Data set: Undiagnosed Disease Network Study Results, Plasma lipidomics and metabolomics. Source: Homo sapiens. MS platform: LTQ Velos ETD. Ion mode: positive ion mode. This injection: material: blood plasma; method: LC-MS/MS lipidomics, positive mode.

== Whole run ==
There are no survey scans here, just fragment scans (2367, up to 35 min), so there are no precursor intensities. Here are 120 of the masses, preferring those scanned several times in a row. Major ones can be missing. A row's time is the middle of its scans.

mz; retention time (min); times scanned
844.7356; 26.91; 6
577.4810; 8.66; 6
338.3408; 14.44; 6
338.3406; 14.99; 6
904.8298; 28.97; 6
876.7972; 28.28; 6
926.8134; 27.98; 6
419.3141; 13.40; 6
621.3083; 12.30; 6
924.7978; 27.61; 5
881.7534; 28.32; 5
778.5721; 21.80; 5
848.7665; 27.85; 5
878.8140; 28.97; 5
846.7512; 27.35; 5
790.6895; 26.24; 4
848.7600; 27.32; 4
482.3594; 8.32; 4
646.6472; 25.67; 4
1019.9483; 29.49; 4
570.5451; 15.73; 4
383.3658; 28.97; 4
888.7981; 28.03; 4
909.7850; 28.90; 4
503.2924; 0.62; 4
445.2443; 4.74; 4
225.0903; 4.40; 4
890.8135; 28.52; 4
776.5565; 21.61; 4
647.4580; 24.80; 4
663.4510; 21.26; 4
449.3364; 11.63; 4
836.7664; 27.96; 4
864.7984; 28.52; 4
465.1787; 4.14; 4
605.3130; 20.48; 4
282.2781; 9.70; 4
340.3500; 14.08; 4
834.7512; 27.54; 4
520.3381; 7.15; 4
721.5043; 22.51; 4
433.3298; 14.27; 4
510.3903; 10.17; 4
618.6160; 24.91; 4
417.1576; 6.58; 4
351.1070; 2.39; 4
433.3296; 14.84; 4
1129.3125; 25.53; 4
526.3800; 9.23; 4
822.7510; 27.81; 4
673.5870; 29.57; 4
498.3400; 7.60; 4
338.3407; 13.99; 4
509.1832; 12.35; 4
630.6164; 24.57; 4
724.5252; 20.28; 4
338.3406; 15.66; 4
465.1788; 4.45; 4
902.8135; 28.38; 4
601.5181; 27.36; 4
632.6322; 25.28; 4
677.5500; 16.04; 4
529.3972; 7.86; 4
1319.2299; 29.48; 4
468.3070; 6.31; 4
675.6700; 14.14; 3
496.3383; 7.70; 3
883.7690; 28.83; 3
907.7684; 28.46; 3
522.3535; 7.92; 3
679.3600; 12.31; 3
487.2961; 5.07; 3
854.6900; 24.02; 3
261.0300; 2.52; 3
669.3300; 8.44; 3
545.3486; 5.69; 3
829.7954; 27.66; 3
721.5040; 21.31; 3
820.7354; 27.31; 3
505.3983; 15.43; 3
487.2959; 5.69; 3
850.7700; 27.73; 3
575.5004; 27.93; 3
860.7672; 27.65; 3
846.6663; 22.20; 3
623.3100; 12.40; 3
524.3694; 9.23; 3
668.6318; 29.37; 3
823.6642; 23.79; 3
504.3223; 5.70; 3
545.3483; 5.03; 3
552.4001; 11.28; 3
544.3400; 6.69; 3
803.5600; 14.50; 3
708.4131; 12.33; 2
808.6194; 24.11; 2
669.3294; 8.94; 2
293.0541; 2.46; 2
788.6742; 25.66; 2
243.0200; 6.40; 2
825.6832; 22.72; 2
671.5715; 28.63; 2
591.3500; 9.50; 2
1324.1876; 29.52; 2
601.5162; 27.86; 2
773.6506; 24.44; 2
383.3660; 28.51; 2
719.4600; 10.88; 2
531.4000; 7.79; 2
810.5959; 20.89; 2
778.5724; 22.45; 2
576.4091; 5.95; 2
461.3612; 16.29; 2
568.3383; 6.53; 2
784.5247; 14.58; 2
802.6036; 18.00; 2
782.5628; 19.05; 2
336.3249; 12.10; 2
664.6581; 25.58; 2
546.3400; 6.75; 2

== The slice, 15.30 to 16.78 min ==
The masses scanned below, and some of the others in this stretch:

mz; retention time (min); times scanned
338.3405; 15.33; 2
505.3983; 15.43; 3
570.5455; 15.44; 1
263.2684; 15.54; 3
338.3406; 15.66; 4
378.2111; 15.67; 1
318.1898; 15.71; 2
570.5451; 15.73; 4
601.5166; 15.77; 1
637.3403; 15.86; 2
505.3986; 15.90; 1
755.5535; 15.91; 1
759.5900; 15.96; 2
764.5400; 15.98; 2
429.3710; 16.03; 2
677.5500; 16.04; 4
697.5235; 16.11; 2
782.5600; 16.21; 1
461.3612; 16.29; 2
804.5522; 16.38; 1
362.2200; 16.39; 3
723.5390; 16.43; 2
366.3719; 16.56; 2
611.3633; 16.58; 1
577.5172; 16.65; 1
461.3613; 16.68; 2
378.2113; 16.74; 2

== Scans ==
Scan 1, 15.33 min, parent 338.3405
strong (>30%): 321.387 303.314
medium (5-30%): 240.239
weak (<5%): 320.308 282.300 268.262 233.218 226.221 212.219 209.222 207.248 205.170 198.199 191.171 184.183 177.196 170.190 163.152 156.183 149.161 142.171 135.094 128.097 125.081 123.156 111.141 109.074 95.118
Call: Composition C22H44NO+; not identified further. A better scan would help confirm this. Much of the strong signal is not assigned to this ion.

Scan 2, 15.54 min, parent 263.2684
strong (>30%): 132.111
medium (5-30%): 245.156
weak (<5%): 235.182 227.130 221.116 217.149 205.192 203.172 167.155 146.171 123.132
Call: Best ion formula, uncertain: C14H35N2O2+. A better scan would help confirm this. Much of the strong signal is not assigned to this ion.

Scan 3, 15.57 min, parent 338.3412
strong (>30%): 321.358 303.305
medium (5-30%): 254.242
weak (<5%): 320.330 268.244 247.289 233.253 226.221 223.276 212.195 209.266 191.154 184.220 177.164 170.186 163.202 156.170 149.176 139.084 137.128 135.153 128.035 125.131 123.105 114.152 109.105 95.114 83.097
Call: Composition C22H44NO+; not identified further. A better scan would help confirm this. Much of the strong signal is not assigned to this ion.

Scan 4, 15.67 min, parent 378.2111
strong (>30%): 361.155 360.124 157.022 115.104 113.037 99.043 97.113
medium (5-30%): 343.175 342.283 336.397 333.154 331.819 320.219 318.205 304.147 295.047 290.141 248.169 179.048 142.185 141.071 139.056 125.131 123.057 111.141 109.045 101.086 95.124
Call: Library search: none. Formula: undetermined. Neutral losses: H2O + NH3 to 343.175, C2H7N to 333.154.

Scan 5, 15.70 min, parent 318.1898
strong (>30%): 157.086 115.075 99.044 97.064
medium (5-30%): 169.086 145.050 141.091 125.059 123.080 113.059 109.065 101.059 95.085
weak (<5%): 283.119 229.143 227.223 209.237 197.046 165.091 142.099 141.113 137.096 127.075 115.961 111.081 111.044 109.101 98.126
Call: Likely formula C15H24O6 ([M+NH4]+, ion C15H28NO6+).
Fragment ions: 169.086 = C9H13O3+; 157.086 = C8H13O3+; 145.050 = C6H9O4+; 141.091 = C8H13O2+; 137.096 = C9H13O+; 127.075 = C7H11O2+; 125.059 = C7H9O2+; 123.080 = C8H11O+; 115.075 = C6H11O2+; 113.059 = C6H9O2+; 111.081 = C7H11O+; 109.065 = C7H9O+; 101.059 = C5H9O2+; 99.044 = C5H7O2+; 97.064 = C6H9O+; 95.085 = C7H11+
Ranked candidates for C15H24O6 [M+NH4]+: 0.11 CC=COC1C(C2COC(C)(C)O2)OC2OC(C)(C)OC21; 0.89 none of these

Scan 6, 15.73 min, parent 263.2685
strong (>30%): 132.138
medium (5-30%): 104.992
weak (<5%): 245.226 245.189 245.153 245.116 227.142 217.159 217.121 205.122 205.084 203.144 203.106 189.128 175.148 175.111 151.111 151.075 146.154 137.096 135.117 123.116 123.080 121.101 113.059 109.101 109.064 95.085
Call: Best ion formula, uncertain: C14H35N2O2+.
Fragment ions: 132.138 = C7H18NO+

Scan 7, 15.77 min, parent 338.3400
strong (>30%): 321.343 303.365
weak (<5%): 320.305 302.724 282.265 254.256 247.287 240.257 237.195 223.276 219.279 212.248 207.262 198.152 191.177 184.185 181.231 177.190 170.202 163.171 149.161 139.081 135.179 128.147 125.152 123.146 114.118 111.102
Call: Composition C22H44NO+; not identified further. A better scan would help confirm this. Much of the strong signal is not assigned to this ion.

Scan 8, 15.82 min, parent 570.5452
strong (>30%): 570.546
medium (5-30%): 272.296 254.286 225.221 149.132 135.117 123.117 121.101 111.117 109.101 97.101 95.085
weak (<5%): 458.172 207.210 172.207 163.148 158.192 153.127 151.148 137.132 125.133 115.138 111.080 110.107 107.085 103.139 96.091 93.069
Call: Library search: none. Formula: undetermined. By mass alone: 163.148 C12H19+, 153.127 C10H17O+, 151.148 C11H19+, 149.132 C11H17+, 137.132 C10H17+, 135.117 C10H15+, 125.133 C9H17+, 123.117 C9H15+, 121.101 C9H13+, 111.117 C8H15+, 111.080 C7H11O+, 109.101 C8H13+, 107.085 C8H11+, 97.101 C7H13+, 95.085 C7H11+, 93.069 C7H9+.

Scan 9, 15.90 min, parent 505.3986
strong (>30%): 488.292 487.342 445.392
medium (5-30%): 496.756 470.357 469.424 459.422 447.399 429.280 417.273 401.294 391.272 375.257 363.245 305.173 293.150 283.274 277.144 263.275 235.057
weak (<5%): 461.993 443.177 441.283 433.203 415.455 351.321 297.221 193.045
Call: Best ion formula, uncertain: C30H53N2O4+. A better scan would help confirm this.

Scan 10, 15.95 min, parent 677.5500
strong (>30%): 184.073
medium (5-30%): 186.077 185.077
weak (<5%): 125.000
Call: Reads as inorganic or metal-containing ion. A better scan would help confirm this.

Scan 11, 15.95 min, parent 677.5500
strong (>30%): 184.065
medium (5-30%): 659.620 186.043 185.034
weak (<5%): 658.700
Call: Reads as inorganic or metal-containing ion. A better scan would help confirm this.

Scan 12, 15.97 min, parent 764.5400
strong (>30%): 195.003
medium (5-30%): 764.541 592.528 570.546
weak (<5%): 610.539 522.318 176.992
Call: Best ion formula, uncertain: C40H79NO10P+. A better scan would help confirm this.

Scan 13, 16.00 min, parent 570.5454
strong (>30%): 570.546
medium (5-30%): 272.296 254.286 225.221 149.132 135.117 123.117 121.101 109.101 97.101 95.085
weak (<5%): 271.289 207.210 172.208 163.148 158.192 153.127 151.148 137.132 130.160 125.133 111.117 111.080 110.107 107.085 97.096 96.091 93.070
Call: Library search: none. Formula: undetermined. By mass alone: 163.148 C12H19+, 153.127 C10H17O+, 151.148 C11H19+, 149.132 C11H17+, 137.132 C10H17+, 135.117 C10H15+, 125.133 C9H17+, 123.117 C9H15+, 121.101 C9H13+, 111.117 C8H15+, 109.101 C8H13+, 107.085 C8H11+, 97.101 C7H13+, 95.085 C7H11+, 93.070 C7H9+.

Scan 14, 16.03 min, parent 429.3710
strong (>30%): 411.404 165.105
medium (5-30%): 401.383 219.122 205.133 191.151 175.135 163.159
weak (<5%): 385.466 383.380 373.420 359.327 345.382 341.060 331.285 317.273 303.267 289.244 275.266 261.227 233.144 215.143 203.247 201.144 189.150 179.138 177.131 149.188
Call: Composition C29H49O2+; not identified further. A better scan would help confirm this. Much of the strong signal is not assigned to this ion.

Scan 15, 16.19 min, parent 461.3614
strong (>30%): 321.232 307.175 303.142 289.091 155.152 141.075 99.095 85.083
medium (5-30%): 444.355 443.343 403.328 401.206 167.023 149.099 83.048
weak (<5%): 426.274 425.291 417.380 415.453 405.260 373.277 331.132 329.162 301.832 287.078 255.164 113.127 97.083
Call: Best ion formula, uncertain: C29H49O4+. A better scan would help confirm this. Much of the strong signal is not assigned to this ion.

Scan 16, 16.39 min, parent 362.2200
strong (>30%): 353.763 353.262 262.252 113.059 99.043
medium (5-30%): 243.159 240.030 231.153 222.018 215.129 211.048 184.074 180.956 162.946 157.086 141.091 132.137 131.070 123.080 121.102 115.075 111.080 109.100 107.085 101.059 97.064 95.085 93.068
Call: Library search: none. Formula: undetermined. By mass alone: 157.086 C8H13O3+, 141.091 C8H13O2+, 131.070 C6H11O3+, 113.059 C6H9O2+, 111.080 C7H11O+, 109.100 C8H13+, 107.085 C8H11+, 101.059 C5H9O2+, 95.085 C7H11+.

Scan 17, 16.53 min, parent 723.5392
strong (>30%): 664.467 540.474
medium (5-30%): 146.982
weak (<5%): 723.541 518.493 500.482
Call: A weak lead: SM 34:2;O2, C39H77N2O6P, [M+Na]+.
Fragment ions: 723.541 = C39H77N2NaO6P+ (precursor); 664.467 = C36H68NNaO6P+ (loss of C3H9N); 146.982 = C2H5NaO4P+

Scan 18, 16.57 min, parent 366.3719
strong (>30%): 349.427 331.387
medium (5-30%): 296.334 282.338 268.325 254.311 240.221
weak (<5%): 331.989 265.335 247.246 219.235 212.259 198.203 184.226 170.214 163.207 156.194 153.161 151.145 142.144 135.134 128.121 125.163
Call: Composition C24H48NO+; not identified further. A better scan would help confirm this. Much of the strong signal is not assigned to this ion.

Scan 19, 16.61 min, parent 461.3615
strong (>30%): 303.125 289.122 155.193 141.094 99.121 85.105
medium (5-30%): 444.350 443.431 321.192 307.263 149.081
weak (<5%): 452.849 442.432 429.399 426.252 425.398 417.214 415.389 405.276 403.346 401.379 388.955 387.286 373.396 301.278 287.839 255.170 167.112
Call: Composition C29H49O4+; not identified further. A better scan would help confirm this. Much of the strong signal is not assigned to this ion.

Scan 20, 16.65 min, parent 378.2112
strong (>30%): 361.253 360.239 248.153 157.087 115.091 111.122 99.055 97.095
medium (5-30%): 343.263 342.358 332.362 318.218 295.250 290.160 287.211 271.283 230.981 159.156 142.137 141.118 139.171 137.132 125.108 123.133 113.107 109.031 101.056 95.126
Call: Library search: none. Formula: undetermined. By mass alone: 137.132 C10H17+, 113.107 C6H13N2+, 99.055 C4H7N2O+.

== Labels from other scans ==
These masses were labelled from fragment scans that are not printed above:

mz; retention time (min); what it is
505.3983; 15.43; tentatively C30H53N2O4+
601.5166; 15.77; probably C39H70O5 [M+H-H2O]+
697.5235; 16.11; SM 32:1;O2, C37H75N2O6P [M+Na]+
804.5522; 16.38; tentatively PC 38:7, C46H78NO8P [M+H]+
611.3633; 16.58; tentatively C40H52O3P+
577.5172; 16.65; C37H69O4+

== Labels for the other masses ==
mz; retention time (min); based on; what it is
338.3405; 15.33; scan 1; probably C22H44NO+ (the spectrum may be mixed)
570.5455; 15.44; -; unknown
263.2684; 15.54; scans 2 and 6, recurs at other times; tentatively C14H35N2O2+ (the spectrum may be mixed) (perhaps background, or a peak's tail)
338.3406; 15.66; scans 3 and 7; probably C22H44NO+ (the spectrum may be mixed)
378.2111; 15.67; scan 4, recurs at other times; unknown (perhaps background, or a peak's tail)
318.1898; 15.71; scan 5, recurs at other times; probably C15H24O6 [M+NH4]+ (perhaps background, or a peak's tail)
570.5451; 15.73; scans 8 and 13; unknown
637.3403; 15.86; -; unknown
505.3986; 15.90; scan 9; tentatively C30H53N2O4+
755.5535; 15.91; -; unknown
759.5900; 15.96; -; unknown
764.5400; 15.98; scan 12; tentatively C40H79NO10P+
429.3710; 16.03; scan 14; probably C29H49O2+ (the spectrum may be mixed)
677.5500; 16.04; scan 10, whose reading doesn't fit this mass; unknown
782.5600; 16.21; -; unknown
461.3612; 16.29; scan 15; tentatively C29H49O4+ (the spectrum may be mixed)
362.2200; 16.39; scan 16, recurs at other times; unknown (perhaps background, or a peak's tail)
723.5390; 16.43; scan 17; tentatively SM 34:2;O2, C39H77N2O6P [M+Na]+
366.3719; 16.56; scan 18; probably C24H48NO+ (the spectrum may be mixed)
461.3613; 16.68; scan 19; probably C29H49O4+ (the spectrum may be mixed)
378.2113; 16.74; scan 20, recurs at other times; unknown (perhaps background, or a peak's tail)